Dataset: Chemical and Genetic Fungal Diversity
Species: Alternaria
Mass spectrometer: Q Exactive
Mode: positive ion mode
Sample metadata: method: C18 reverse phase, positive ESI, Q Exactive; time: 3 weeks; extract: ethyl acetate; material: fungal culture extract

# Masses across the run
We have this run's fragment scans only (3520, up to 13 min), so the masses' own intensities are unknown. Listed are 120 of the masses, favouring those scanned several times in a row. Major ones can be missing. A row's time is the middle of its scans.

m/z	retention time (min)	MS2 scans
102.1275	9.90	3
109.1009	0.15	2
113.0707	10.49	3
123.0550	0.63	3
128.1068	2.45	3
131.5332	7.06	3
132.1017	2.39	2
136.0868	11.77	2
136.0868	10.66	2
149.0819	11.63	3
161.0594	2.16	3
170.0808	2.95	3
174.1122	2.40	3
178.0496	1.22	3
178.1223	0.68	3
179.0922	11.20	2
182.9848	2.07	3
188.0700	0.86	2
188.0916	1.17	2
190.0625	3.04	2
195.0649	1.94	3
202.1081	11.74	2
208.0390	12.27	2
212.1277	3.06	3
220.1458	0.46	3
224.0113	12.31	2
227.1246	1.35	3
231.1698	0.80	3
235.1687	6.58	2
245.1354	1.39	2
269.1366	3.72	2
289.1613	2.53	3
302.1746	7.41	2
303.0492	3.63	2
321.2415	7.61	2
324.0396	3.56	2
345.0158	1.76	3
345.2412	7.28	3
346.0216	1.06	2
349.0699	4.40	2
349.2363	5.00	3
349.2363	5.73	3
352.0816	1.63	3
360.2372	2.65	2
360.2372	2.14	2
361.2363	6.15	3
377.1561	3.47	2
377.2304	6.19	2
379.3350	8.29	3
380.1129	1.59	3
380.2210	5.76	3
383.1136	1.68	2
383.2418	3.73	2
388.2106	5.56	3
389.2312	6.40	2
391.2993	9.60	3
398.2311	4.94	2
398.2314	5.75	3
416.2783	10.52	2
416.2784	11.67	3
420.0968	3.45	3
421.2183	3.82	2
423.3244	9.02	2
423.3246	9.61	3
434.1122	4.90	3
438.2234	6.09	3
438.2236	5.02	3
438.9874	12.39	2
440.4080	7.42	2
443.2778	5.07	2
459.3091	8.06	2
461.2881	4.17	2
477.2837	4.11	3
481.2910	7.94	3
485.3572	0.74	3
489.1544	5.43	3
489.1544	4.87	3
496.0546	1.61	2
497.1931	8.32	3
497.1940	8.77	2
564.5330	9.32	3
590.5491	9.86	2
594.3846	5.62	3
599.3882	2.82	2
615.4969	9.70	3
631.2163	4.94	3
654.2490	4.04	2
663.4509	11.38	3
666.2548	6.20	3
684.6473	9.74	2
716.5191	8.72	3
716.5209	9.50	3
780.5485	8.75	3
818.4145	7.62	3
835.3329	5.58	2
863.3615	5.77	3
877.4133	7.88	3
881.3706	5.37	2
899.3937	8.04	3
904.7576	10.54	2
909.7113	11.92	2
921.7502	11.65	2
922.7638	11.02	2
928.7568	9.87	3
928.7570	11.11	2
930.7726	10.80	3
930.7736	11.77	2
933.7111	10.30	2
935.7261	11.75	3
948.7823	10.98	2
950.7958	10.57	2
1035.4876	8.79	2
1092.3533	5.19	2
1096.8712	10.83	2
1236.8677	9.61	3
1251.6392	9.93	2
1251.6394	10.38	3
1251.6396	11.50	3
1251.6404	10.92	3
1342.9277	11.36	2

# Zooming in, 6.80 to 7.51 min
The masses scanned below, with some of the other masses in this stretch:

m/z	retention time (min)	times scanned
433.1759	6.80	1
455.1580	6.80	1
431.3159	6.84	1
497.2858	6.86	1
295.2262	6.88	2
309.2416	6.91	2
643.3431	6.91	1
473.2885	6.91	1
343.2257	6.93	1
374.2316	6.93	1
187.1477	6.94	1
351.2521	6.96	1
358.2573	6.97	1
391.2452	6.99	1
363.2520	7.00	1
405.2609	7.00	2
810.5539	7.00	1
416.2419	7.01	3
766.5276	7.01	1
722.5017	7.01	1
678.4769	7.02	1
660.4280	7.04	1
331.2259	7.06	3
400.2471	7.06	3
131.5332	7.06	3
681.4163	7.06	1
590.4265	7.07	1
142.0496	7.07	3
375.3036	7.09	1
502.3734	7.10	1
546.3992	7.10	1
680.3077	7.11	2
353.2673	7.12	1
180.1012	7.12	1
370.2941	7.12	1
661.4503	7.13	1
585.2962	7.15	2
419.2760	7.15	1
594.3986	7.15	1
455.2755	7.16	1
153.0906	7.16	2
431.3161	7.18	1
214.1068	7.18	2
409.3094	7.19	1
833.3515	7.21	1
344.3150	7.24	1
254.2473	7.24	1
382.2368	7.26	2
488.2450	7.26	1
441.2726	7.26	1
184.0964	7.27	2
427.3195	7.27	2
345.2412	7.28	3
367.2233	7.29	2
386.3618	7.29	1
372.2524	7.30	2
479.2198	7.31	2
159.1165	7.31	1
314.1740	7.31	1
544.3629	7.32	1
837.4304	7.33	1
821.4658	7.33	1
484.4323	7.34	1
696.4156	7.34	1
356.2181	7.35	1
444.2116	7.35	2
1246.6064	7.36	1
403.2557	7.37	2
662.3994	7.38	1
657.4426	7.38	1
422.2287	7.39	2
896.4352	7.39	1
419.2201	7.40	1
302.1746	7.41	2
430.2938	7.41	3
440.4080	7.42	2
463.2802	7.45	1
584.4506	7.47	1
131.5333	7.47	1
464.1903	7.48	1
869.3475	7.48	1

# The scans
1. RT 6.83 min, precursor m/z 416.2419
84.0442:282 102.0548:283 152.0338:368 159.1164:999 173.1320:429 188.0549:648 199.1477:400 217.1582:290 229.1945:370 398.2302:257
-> Likely formula C24H33NO5 ([M+H]+, ion C24H34NO5+).
Peak formulas, by exact mass:
  398.2302 = C24H32NO4+
  229.1945 = C17H25+
  217.1582 = C15H21O+
  199.1477 = C15H19+
  188.0549 = C7H10NO5+
  173.1320 = C13H17+
  159.1164 = C12H15+
  152.0338 = C7H6NO3+
  102.0548 = C4H8NO2+
  84.0442 = C4H6NO+

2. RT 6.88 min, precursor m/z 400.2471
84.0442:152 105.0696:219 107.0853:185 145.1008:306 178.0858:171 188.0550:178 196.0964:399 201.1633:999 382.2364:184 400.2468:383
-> Tentative: Altersetin (C24H33NO4, [M+H]+), CC=CC=CC1C=CC2CC(C)CCC2C1(C)C(O)=C1C(=O)C(C(C)O)N=C1O, or a close isomer. The isomer CC=CC=CC1C=CC2CC(C)CCC2C1(C)C(=O)c1c(O)[nH]c(C(C)O)c1O fits about as well.
Peak formulas, by exact mass:
  400.2468 = C24H34NO4+ (precursor)
  382.2364 = C24H32NO3+
  201.1633 = C15H21+
  196.0964 = C10H14NO3+
  178.0858 = C10H12NO2+
  145.1008 = C11H13+
  107.0853 = C8H11+
  105.0696 = C8H9+
  84.0442 = C4H6NO+

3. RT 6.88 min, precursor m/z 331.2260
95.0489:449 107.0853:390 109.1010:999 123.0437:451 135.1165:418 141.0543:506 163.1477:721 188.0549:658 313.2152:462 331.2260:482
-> Composition C21H31O3+; not identified further.
Peak formulas, by exact mass:
  331.2260 = C21H31O3+ (precursor)
  313.2152 = C21H29O2+
  163.1477 = C12H19+
  141.0543 = C7H9O3+
  135.1165 = C10H15+
  123.0437 = C7H7O2+
  109.1010 = C8H13+
  107.0853 = C8H11+
  95.0489 = C6H7O+

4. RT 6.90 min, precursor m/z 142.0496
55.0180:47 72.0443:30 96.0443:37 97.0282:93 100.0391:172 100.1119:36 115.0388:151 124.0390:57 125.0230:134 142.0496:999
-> Composition C6H8NO3+; not identified further.
Peak formulas, by exact mass:
  142.0496 = C6H8NO3+ (precursor)
  125.0230 = C6H5O3+
  124.0390 = C6H6NO2+
  115.0388 = C5H7O3+
  100.0391 = C4H6NO2+
  97.0282 = C5H5O2+
  96.0443 = C5H6NO+
  72.0443 = C3H6NO+
  55.0180 = C3H3O+

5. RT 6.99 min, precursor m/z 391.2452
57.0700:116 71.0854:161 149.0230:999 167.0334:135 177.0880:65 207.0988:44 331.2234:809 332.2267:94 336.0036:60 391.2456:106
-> Likely formula C21H36O5 ([M+Na]+, ion C21H36NaO5+).
Chance of each structure for C21H36O5 [M+Na]+:
  0.10 1,2r-diacetoxy-4r-hydroxy-n-heptadeca-16-yne, C#CCCCCCCCCCCCC(O)CC(COC(C)=O)OC(C)=O
  0.10 [(2R,4R)-2-acetyloxy-1-hydroxyheptadec-16-yn-4-yl] acetate, C#CCCCCCCCCCCCC(CC(CO)OC(C)=O)OC(C)=O
  0.04 1,4r-diacetoxy-2r-hydroxy-n-heptadec-16-yne, C#CCCCCCCCCCCCC(CC(O)COC(C)=O)OC(C)=O
  0.76 none of these
Peak formulas, by exact mass:
  391.2456 = C21H36NaO5+ (precursor)
  331.2234 = C19H32NaO3+
  207.0988 = C10H16NaO3+
  177.0880 = C9H14NaO2+
  167.0334 = C8H7O4+
  149.0230 = C8H5O3+
  71.0854 = C5H11+
  57.0700 = C4H9+

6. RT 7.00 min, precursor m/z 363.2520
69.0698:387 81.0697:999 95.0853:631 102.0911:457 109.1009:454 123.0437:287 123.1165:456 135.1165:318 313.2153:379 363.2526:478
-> Likely formula C22H34O4 ([M+H]+, ion C22H35O4+).
Peak formulas, by exact mass:
  363.2526 = C22H35O4+ (precursor)
  313.2153 = C21H29O2+
  135.1165 = C10H15+
  123.1165 = C9H15+
  123.0437 = C7H7O2+
  109.1009 = C8H13+
  95.0853 = C7H11+
  81.0697 = C6H9+
  69.0698 = C5H9+

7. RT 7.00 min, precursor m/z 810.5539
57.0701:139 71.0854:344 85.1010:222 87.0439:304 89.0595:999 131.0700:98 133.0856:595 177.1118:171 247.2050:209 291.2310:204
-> [M+NH4]+ of C41H76O14; a weak lead is CCCCCCCCCc1ccc(OCCOCCOCCOCCOCCOCCOCCOCCOCCOCCOCCOCCOCCO)cc1 or something close to it.
Chance of each structure for C41H76O14 [M+NH4]+:
  0.23 CCCCCCCCCc1ccc(OCCOCCOCCOCCOCCOCCOCCOCCOCCOCCOCCOCCOCCO)cc1
  0.05 CCCCCCC(C)(C)c1ccc(OCCOCCOCCOCCOCCOCCOCCOCCOCCOCCOCCOCCOCCO)cc1
  0.05 CCC(C)CCC(CC)c1ccc(OCCOCCOCCOCCOCCOCCOCCOCCOCCOCCOCCOCCOCCO)cc1
  0.03 CCCCCC(C)(CC)c1ccc(OCCOCCOCCOCCOCCOCCOCCOCCOCCOCCOCCOCCOCCO)cc1
  0.64 none of these
Peak formulas, by exact mass:
  291.2310 = C19H31O2+
  247.2050 = C17H27O+
  177.1118 = C8H17O4+
  133.0856 = C6H13O3+
  131.0700 = C6H11O3+
  89.0595 = C4H9O2+
  87.0439 = C4H7O2+
  85.1010 = C6H13+
  71.0854 = C5H11+
  57.0701 = C4H9+

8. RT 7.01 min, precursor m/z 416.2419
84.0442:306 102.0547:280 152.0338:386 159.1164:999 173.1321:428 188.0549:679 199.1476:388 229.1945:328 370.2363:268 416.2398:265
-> Likely formula C24H33NO5 ([M+H]+, ion C24H34NO5+).
Peak formulas, by exact mass:
  416.2398 = C24H34NO5+ (precursor)
  370.2363 = C23H32NO3+
  229.1945 = C17H25+
  199.1476 = C15H19+
  188.0549 = C7H10NO5+
  173.1321 = C13H17+
  159.1164 = C12H15+
  152.0338 = C7H6NO3+
  102.0547 = C4H8NO2+
  84.0442 = C4H6NO+

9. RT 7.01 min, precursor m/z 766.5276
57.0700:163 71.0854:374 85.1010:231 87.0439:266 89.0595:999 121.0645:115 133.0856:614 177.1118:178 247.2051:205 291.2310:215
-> [M+NH4]+ of C39H72O13; a weak lead is CCCCCCCCCc1ccc(OCCOCCOCCOCCOCCOCCOCCOCCOCCOCCOCCOCCO)cc1 or something close to it.
Chance of each structure for C39H72O13 [M+NH4]+:
  0.33 CCCCCCCCCc1ccc(OCCOCCOCCOCCOCCOCCOCCOCCOCCOCCOCCOCCO)cc1
  0.04 CCCCCCC(C)(C)c1ccc(OCCOCCOCCOCCOCCOCCOCCOCCOCCOCCOCCOCCO)cc1
  0.63 none of these
Peak formulas, by exact mass:
  291.2310 = C19H31O2+
  247.2051 = C17H27O+
  177.1118 = C8H17O4+
  133.0856 = C6H13O3+
  121.0645 = C8H9O+
  89.0595 = C4H9O2+
  87.0439 = C4H7O2+
  85.1010 = C6H13+
  71.0854 = C5H11+
  57.0700 = C4H9+

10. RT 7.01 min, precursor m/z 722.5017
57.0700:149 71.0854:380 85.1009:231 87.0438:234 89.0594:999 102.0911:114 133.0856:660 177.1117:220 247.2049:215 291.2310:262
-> [M+NH4]+ of C37H68O12; a weak lead is CCCCCCCCCc1ccc(OCCOCCOCCOCCOCCOCCOCCOCCOCCOCCOCCO)cc1 or something close to it. Likely class: Phenol ethers.
Chance of each structure for C37H68O12 [M+NH4]+:
  0.37 CCCCCCCCCc1ccc(OCCOCCOCCOCCOCCOCCOCCOCCOCCOCCOCCO)cc1
  0.11 CCCCCCC(C)(C)c1ccc(OCCOCCOCCOCCOCCOCCOCCOCCOCCOCCOCCO)cc1
  0.06 CCC(C)CCC(CC)c1ccc(OCCOCCOCCOCCOCCOCCOCCOCCOCCOCCOCCO)cc1
  0.46 none of these
Peak formulas, by exact mass:
  291.2310 = C19H31O2+
  247.2049 = C17H27O+
  177.1117 = C8H17O4+
  133.0856 = C6H13O3+
  89.0594 = C4H9O2+
  87.0438 = C4H7O2+
  85.1009 = C6H13+
  71.0854 = C5H11+
  57.0700 = C4H9+

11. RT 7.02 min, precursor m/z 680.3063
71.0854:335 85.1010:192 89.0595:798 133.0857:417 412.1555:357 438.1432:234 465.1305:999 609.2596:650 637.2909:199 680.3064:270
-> Low-mass fragments fit 133.0857 C6H13O3+, 89.0595 C4H9O2+, 85.1010 C6H13+, 71.0854 C5H11+.

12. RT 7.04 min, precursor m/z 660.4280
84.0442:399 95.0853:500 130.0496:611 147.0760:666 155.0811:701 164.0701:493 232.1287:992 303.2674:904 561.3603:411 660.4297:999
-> [M+Na]+ of C33H59N5O7; a weak lead is Isariin, CCCCCCCCCC1CC(=O)NCC(=O)NC(C(C)C)C(=O)NC(CC(C)C)C(=O)NC(C)C(=O)NC(C(C)C)C(=O)O1 or something close to it. A better scan would help confirm this.
Chance of each structure for C33H59N5O7 [M+Na]+:
  0.13 Isariin, CCCCCCCCCC1CC(=O)NCC(=O)NC(C(C)C)C(=O)NC(CC(C)C)C(=O)NC(C)C(=O)NC(C(C)C)C(=O)O1
  0.04 CCCCCCCC(C)C1CC(=O)NCC(=O)NC(C(C)C)C(=O)NC(CC(C)C)C(=O)NC(C)C(=O)NC(C(C)C)C(=O)O1 (in silico)
  0.83 none of these
Peak formulas, by exact mass:
  660.4297 = C33H59N5NaO7+ (precursor)
  561.3603 = C28H50N4NaO6+
  303.2674 = C21H35O+
  232.1287 = C9H18N3O4+
  164.0701 = C9H10NO2+
  155.0811 = C7H11N2O2+
  147.0760 = C5H11N2O3+
  130.0496 = C5H8NO3+
  95.0853 = C7H11+
  84.0442 = C4H6NO+

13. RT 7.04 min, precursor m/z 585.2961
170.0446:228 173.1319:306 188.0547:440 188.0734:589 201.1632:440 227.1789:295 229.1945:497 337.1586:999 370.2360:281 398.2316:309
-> Low-mass fragments fit 173.1319 C13H17+, 170.0446 C7H8NO4+.

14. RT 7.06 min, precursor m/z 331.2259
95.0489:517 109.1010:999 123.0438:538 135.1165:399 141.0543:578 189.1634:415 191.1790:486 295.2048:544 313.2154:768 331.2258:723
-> Composition C21H31O3+; not identified further.
Peak formulas, by exact mass:
  331.2258 = C21H31O3+ (precursor)
  313.2154 = C21H29O2+
  295.2048 = C21H27O+
  191.1790 = C14H23+
  189.1634 = C14H21+
  141.0543 = C7H9O3+
  135.1165 = C10H15+
  123.0438 = C7H7O2+
  109.1010 = C8H13+
  95.0489 = C6H7O+

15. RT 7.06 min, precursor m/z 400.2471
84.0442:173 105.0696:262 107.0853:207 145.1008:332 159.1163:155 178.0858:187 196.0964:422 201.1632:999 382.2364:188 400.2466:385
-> Level 3: C24H33NO4 | [M+H]+ | Altersetin or isomer | CC=CC=CC1C=CC2CC(C)CCC2C1(C)C(O)=C1C(=O)C(C(C)O)N=C1O Could also be CC=CC=CC1C=CC2CC(C)CCC2C1(C)C(=O)c1c(O)[nH]c(C(C)O)c1O.
Peak formulas, by exact mass:
  400.2466 = C24H34NO4+ (precursor)
  382.2364 = C24H32NO3+
  201.1632 = C15H21+
  196.0964 = C10H14NO3+
  178.0858 = C10H12NO2+
  159.1163 = C12H15+
  145.1008 = C11H13+
  107.0853 = C8H11+
  105.0696 = C8H9+
  84.0442 = C4H6NO+

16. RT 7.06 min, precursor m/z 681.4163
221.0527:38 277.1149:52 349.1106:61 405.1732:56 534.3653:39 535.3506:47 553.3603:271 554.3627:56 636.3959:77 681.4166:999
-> [M+Na]+ of C36H58N4O7; a weak lead is Fusaristatin A, C=C1NC(=O)C(C)C(CCC(C)C(=O)C=CC(C)=CCCC(C)CCCCCC)OC(=O)C(CCC(N)=O)NC(=O)C(C)CNC1=O or something close to it.
Peak formulas, by exact mass:
  681.4166 = C36H58N4NaO7+ (precursor)
  636.3959 = C35H55N3NaO6+
  534.3653 = C31H49N3NaO3+
  405.1732 = C17H26N4NaO6+
  349.1106 = C13H18N4NaO6+
  277.1149 = C12H18N2NaO4+
  221.0527 = C8H10N2NaO4+

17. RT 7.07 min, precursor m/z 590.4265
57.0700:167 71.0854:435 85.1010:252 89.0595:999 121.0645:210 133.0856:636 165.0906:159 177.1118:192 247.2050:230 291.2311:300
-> [M+NH4]+ of C31H56O9; a weak lead is CCCCCCCCCc1ccc(OCCOCCOCCOCCOCCOCCOCCOCCO)cc1 or something close to it.
Chance of each structure for C31H56O9 [M+NH4]+:
  0.30 CCCCCCCCCc1ccc(OCCOCCOCCOCCOCCOCCOCCOCCO)cc1
  0.20 CCCCCCC(C)(C)c1ccc(OCCOCCOCCOCCOCCOCCOCCOCCO)cc1
  0.50 none of these
Peak formulas, by exact mass:
  291.2311 = C19H31O2+
  247.2050 = C17H27O+
  165.0906 = C10H13O2+
  121.0645 = C8H9O+
  85.1010 = C6H13+
  71.0854 = C5H11+
  57.0700 = C4H9+

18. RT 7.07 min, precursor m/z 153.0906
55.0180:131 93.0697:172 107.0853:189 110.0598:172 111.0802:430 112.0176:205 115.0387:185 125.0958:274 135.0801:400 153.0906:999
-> Composition C9H13O2+; not identified further.
Peak formulas, by exact mass:
  153.0906 = C9H13O2+ (precursor)
  135.0801 = C9H11O+
  125.0958 = C8H13O+
  111.0802 = C7H11O+
  107.0853 = C8H11+
  93.0697 = C7H9+
  55.0180 = C3H3O+

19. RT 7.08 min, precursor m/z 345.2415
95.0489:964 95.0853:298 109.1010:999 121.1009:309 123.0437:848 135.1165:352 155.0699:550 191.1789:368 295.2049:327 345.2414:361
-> Composition C22H33O3+; not identified further. Likely class: Prenol lipids.
Peak formulas, by exact mass:
  345.2414 = C22H33O3+ (precursor)
  295.2049 = C21H27O+
  191.1789 = C14H23+
  155.0699 = C8H11O3+
  135.1165 = C10H15+
  123.0437 = C7H7O2+
  121.1009 = C9H13+
  109.1010 = C8H13+
  95.0853 = C7H11+
  95.0489 = C6H7O+

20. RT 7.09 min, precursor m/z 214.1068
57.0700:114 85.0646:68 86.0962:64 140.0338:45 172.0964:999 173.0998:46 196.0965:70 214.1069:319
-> Composition C10H16NO4+; not identified further.
Peak formulas, by exact mass:
  214.1069 = C10H16NO4+ (precursor)
  196.0965 = C10H14NO3+
  172.0964 = C8H14NO3+
  140.0338 = C6H6NO3+
  86.0962 = C5H12N+
  85.0646 = C5H9O+
  57.0700 = C4H9+

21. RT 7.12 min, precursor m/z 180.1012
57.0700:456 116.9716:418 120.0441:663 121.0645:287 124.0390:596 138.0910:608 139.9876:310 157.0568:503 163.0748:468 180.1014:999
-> Tentative composition C10H14NO2+.
Peak formulas, by exact mass:
  180.1014 = C10H14NO2+ (precursor)
  163.0748 = C10H11O2+
  138.0910 = C8H12NO+
  124.0390 = C6H6NO2+
  121.0645 = C8H9O+
  120.0441 = C7H6NO+
  57.0700 = C4H9+

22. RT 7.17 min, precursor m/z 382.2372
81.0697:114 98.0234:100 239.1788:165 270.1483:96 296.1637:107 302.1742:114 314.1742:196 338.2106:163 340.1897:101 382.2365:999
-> Composition C24H32NO3+; not identified further.
Peak formulas, by exact mass:
  382.2365 = C24H32NO3+ (precursor)
  340.1897 = C21H26NO3+
  338.2106 = C22H28NO2+
  314.1742 = C19H24NO3+
  302.1742 = C18H24NO3+
  296.1637 = C19H22NO2+
  270.1483 = C17H20NO2+
  239.1788 = C18H23+
  98.0234 = C4H4NO2+
  81.0697 = C6H9+

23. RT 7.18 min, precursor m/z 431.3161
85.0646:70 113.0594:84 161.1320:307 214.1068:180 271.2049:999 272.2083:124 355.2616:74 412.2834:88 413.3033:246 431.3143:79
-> Likely formula C27H42O4 ([M+H]+, ion C27H43O4+).
Peak formulas, by exact mass:
  431.3143 = C27H43O4+ (precursor)
  413.3033 = C27H41O3+
  355.2616 = C24H35O2+
  271.2049 = C19H27O+
  161.1320 = C12H17+
  113.0594 = C6H9O2+
  85.0646 = C5H9O+

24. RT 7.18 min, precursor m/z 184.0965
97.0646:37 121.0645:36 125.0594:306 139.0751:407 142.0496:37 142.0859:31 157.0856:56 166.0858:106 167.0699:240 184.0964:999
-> Likely formula C9H13NO3 ([M+H]+, ion C9H14NO3+).
Chance of each structure for C9H13NO3 [M+H]+:
  0.15 3-Aipta, CC(=O)C1=C(O)C(C(C)C)NC1=O
  0.85 none of these
Peak formulas, by exact mass:
  184.0964 = C9H14NO3+ (precursor)
  167.0699 = C9H11O3+
  166.0858 = C9H12NO2+
  157.0856 = C8H13O3+
  142.0859 = C7H12NO2+
  142.0496 = C6H8NO3+
  139.0751 = C8H11O2+
  125.0594 = C7H9O2+
  121.0645 = C8H9O+
  97.0646 = C6H9O+

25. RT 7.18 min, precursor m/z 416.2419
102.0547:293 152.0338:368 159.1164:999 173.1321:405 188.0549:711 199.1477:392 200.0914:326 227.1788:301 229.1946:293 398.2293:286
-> Likely formula C24H33NO5 ([M+H]+, ion C24H34NO5+).
Peak formulas, by exact mass:
  229.1946 = C17H25+
  227.1788 = C17H23+
  200.0914 = C9H14NO4+
  199.1477 = C15H19+
  188.0549 = C7H10NO5+
  173.1321 = C13H17+
  159.1164 = C12H15+
  152.0338 = C7H6NO3+
  102.0547 = C4H8NO2+

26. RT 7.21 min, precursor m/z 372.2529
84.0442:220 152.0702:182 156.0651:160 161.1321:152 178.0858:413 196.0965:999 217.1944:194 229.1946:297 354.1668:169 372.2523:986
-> Likely formula C23H33NO3 ([M+H]+, ion C23H34NO3+).
Peak formulas, by exact mass:
  372.2523 = C23H34NO3+ (precursor)
  229.1946 = C17H25+
  217.1944 = C16H25+
  196.0965 = C10H14NO3+
  178.0858 = C10H12NO2+
  161.1321 = C12H17+
  156.0651 = C7H10NO3+
  152.0702 = C8H10NO2+
  84.0442 = C4H6NO+

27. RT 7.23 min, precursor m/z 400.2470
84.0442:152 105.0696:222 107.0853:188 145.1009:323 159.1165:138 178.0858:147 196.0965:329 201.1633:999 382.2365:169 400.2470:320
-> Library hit: Altersetin; C24H33NO4; [M+H]+; C(=CC=CC)C1C=CC2CC(C)CCC2C1(C)C(O)=C1C(=O)C(C(C)O)N=C1O. Could also be CC=CC=CC1C=CC2CC(C)CCC2C1(C)C(=O)c1c(O)[nH]c(C(C)O)c1O.
Peak formulas, by exact mass:
  400.2470 = C24H34NO4+ (precursor)
  382.2365 = C24H32NO3+
  201.1633 = C15H21+
  196.0965 = C10H14NO3+
  178.0858 = C10H12NO2+
  159.1165 = C12H15+
  145.1009 = C11H13+
  107.0853 = C8H11+
  105.0696 = C8H9+
  84.0442 = C4H6NO+

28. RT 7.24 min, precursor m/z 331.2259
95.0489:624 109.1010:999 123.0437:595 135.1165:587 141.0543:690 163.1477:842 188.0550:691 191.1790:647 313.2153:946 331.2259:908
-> Composition C21H31O3+; not identified further.
Peak formulas, by exact mass:
  331.2259 = C21H31O3+ (precursor)
  313.2153 = C21H29O2+
  191.1790 = C14H23+
  163.1477 = C12H19+
  141.0543 = C7H9O3+
  135.1165 = C10H15+
  123.0437 = C7H7O2+
  109.1010 = C8H13+
  95.0489 = C6H7O+

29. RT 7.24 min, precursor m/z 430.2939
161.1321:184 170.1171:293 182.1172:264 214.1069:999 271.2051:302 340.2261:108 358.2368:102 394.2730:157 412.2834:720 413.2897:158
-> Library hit: CCC(C)c1c(O)c(C(=O)C2C3C(C)CC(C)CC3C=CC2C2(C)OC2C)c(O)n1C; C26H39NO4; [M+H]+.
Peak formulas, by exact mass:
  412.2834 = C26H38NO3+
  394.2730 = C26H36NO2+
  358.2368 = C22H32NO3+ from *C1C=CC2CC(C)CC(C)C2C1C(=O)c1c(O)c(C(C)CC)n(C)c1O
  340.2261 = C22H30NO2+
  214.1069 = C10H16NO4+
  182.1172 = C10H16NO2+
  170.1171 = C9H16NO2+ from *c1c(O)c(C(C)CC)n(C)c1O
  161.1321 = C12H17+

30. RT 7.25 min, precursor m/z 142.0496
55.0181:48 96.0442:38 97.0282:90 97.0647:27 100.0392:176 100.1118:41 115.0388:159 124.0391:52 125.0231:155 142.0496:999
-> Composition C6H8NO3+; not identified further.
Peak formulas, by exact mass:
  142.0496 = C6H8NO3+ (precursor)
  125.0231 = C6H5O3+
  124.0391 = C6H6NO2+
  115.0388 = C5H7O3+
  100.0392 = C4H6NO2+
  97.0282 = C5H5O2+
  96.0442 = C5H6NO+
  55.0181 = C3H3O+

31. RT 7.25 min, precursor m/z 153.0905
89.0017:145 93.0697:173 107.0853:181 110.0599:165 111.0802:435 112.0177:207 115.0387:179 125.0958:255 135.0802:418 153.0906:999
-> Composition C9H13O2+; not identified further.
Peak formulas, by exact mass:
  153.0906 = C9H13O2+ (precursor)
  135.0802 = C9H11O+
  125.0958 = C8H13O+
  111.0802 = C7H11O+
  107.0853 = C8H11+
  93.0697 = C7H9+

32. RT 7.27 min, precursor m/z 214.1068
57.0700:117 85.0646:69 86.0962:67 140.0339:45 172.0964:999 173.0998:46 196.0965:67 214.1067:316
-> Composition C10H16NO4+; not identified further.
Peak formulas, by exact mass:
  214.1067 = C10H16NO4+ (precursor)
  196.0965 = C10H14NO3+
  172.0964 = C8H14NO3+
  140.0339 = C6H6NO3+
  86.0962 = C5H12N+
  85.0646 = C5H9O+
  57.0700 = C4H9+

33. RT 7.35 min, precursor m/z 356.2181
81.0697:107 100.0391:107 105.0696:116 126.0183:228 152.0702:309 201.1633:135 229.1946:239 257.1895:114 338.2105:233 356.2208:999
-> Low-mass fragments fit 152.0702 C8H10NO2+, 126.0183 C5H4NO3+, 105.0696 C8H9+, 100.0391 C4H6NO2+, 81.0697 C6H9+.

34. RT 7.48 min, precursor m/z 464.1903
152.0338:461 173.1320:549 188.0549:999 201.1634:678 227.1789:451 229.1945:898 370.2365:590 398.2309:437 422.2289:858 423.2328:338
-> Low-mass fragments fit 173.1320 C13H17+.

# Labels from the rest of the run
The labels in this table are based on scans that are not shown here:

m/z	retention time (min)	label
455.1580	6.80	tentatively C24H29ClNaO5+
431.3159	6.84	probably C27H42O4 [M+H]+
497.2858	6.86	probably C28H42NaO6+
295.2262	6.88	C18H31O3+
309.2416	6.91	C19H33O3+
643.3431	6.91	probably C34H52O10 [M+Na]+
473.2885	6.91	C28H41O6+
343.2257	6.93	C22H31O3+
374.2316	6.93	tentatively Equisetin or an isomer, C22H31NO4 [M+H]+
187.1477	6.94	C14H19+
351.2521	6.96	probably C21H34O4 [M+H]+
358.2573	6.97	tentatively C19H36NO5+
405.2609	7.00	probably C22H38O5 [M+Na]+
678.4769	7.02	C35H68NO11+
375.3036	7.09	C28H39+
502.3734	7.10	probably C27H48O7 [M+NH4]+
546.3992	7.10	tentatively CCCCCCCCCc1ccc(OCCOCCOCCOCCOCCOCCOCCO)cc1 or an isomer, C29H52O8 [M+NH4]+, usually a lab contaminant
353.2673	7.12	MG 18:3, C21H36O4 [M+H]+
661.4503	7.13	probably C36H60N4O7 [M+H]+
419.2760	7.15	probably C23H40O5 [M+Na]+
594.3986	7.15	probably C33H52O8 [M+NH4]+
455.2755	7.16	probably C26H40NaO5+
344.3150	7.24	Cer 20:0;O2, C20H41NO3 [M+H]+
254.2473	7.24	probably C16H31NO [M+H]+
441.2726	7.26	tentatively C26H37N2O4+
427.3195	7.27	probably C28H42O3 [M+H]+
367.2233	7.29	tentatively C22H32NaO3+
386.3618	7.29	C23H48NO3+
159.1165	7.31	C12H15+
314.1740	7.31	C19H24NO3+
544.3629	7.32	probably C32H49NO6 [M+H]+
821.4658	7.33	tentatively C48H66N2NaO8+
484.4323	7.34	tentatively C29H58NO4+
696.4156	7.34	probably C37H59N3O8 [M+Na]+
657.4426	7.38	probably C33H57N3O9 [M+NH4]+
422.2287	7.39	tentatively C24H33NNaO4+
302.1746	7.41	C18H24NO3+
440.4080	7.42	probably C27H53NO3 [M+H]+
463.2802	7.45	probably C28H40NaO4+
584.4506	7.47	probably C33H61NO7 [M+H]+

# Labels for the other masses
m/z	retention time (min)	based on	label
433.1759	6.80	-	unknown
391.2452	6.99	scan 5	probably C21H36O5 [M+Na]+
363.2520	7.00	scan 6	probably C22H34O4 [M+H]+
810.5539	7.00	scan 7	tentatively CCCCCCCCCc1ccc(OCCOCCOCCOCCOCCOCCOCCOCCOCCOCCOCCOCCOCCO)cc1 or an isomer, C41H76O14 [M+NH4]+, usually a lab contaminant
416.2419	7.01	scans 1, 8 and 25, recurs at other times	probably C24H33NO5 [M+H]+ (perhaps background, or a peak's tail)
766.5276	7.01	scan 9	tentatively CCCCCCCCCc1ccc(OCCOCCOCCOCCOCCOCCOCCOCCOCCOCCOCCOCCO)cc1 or an isomer, C39H72O13 [M+NH4]+, usually a lab contaminant
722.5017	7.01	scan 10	tentatively CCCCCCCCCc1ccc(OCCOCCOCCOCCOCCOCCOCCOCCOCCOCCOCCO)cc1 or an isomer, C37H68O12 [M+NH4]+, usually a lab contaminant
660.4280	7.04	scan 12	tentatively Isariin or an isomer, C33H59N5O7 [M+Na]+
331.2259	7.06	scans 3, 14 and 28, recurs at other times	C21H31O3+ (perhaps background, or a peak's tail)
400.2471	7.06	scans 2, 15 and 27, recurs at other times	putatively Altersetin or an isomer, C24H33NO4 [M+H]+ (perhaps background, or a peak's tail)
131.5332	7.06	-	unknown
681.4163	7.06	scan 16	tentatively Fusaristatin A or an isomer, C36H58N4O7 [M+Na]+
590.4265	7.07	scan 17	tentatively CCCCCCCCCc1ccc(OCCOCCOCCOCCOCCOCCOCCOCCO)cc1 or an isomer, C31H56O9 [M+NH4]+, usually a lab contaminant
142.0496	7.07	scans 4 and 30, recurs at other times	C6H8NO3+ (perhaps background, or a peak's tail)
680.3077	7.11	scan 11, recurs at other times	unknown (perhaps background, or a peak's tail)
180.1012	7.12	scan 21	tentatively C10H14NO2+
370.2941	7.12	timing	probably [M+NH4]+ of the molecule that gives 353.2673 (MG 18:3)
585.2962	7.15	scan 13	unknown
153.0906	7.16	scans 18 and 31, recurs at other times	C9H13O2+ (perhaps background, or a peak's tail)
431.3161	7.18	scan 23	probably C27H42O4 [M+H]+
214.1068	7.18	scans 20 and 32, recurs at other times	C10H16NO4+ (perhaps background, or a peak's tail)
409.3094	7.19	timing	probably [M+H-H2O]+ of the molecule that gives 427.3195 (C28H42O3)
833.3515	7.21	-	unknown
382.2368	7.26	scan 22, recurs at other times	C24H32NO3+ (perhaps background, or a peak's tail)
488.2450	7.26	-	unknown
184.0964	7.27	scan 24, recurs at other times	probably C9H13NO3 [M+H]+ (perhaps background, or a peak's tail)
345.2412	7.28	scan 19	C22H33O3+
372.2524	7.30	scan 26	probably C23H33NO3 [M+H]+
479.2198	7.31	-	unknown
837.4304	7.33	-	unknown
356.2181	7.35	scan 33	unknown
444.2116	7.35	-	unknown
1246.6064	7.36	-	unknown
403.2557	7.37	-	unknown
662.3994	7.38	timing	probably [M+Na]+ of the molecule that gives 657.4426 (C33H57N3O9)
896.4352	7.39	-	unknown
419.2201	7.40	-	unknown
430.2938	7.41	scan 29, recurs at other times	putatively CCC(C)c1c(O)c(C(=O)C2C3C(C)CC(C)CC3C=CC2C2(C)OC2C)c(O)n1C, C26H39NO4 [M+H]+ (perhaps background, or a peak's tail)
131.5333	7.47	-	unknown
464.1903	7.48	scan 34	unknown
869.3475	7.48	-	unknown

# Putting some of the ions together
- At 7.12 min, 2 masses probably come from one molecule, MG 18:3 (C21H36O4): 353.2673 [M+H]+ and 370.2941 [M+NH4]+.
- At 7.27 min, 2 masses probably come from one molecule, C28H42O3: 427.3195 [M+H]+ and 409.3094 [M+H-H2O]+.
- At 7.38 min, 2 masses probably come from one molecule, C33H57N3O9: 657.4426 [M+NH4]+ and 662.3994 [M+Na]+.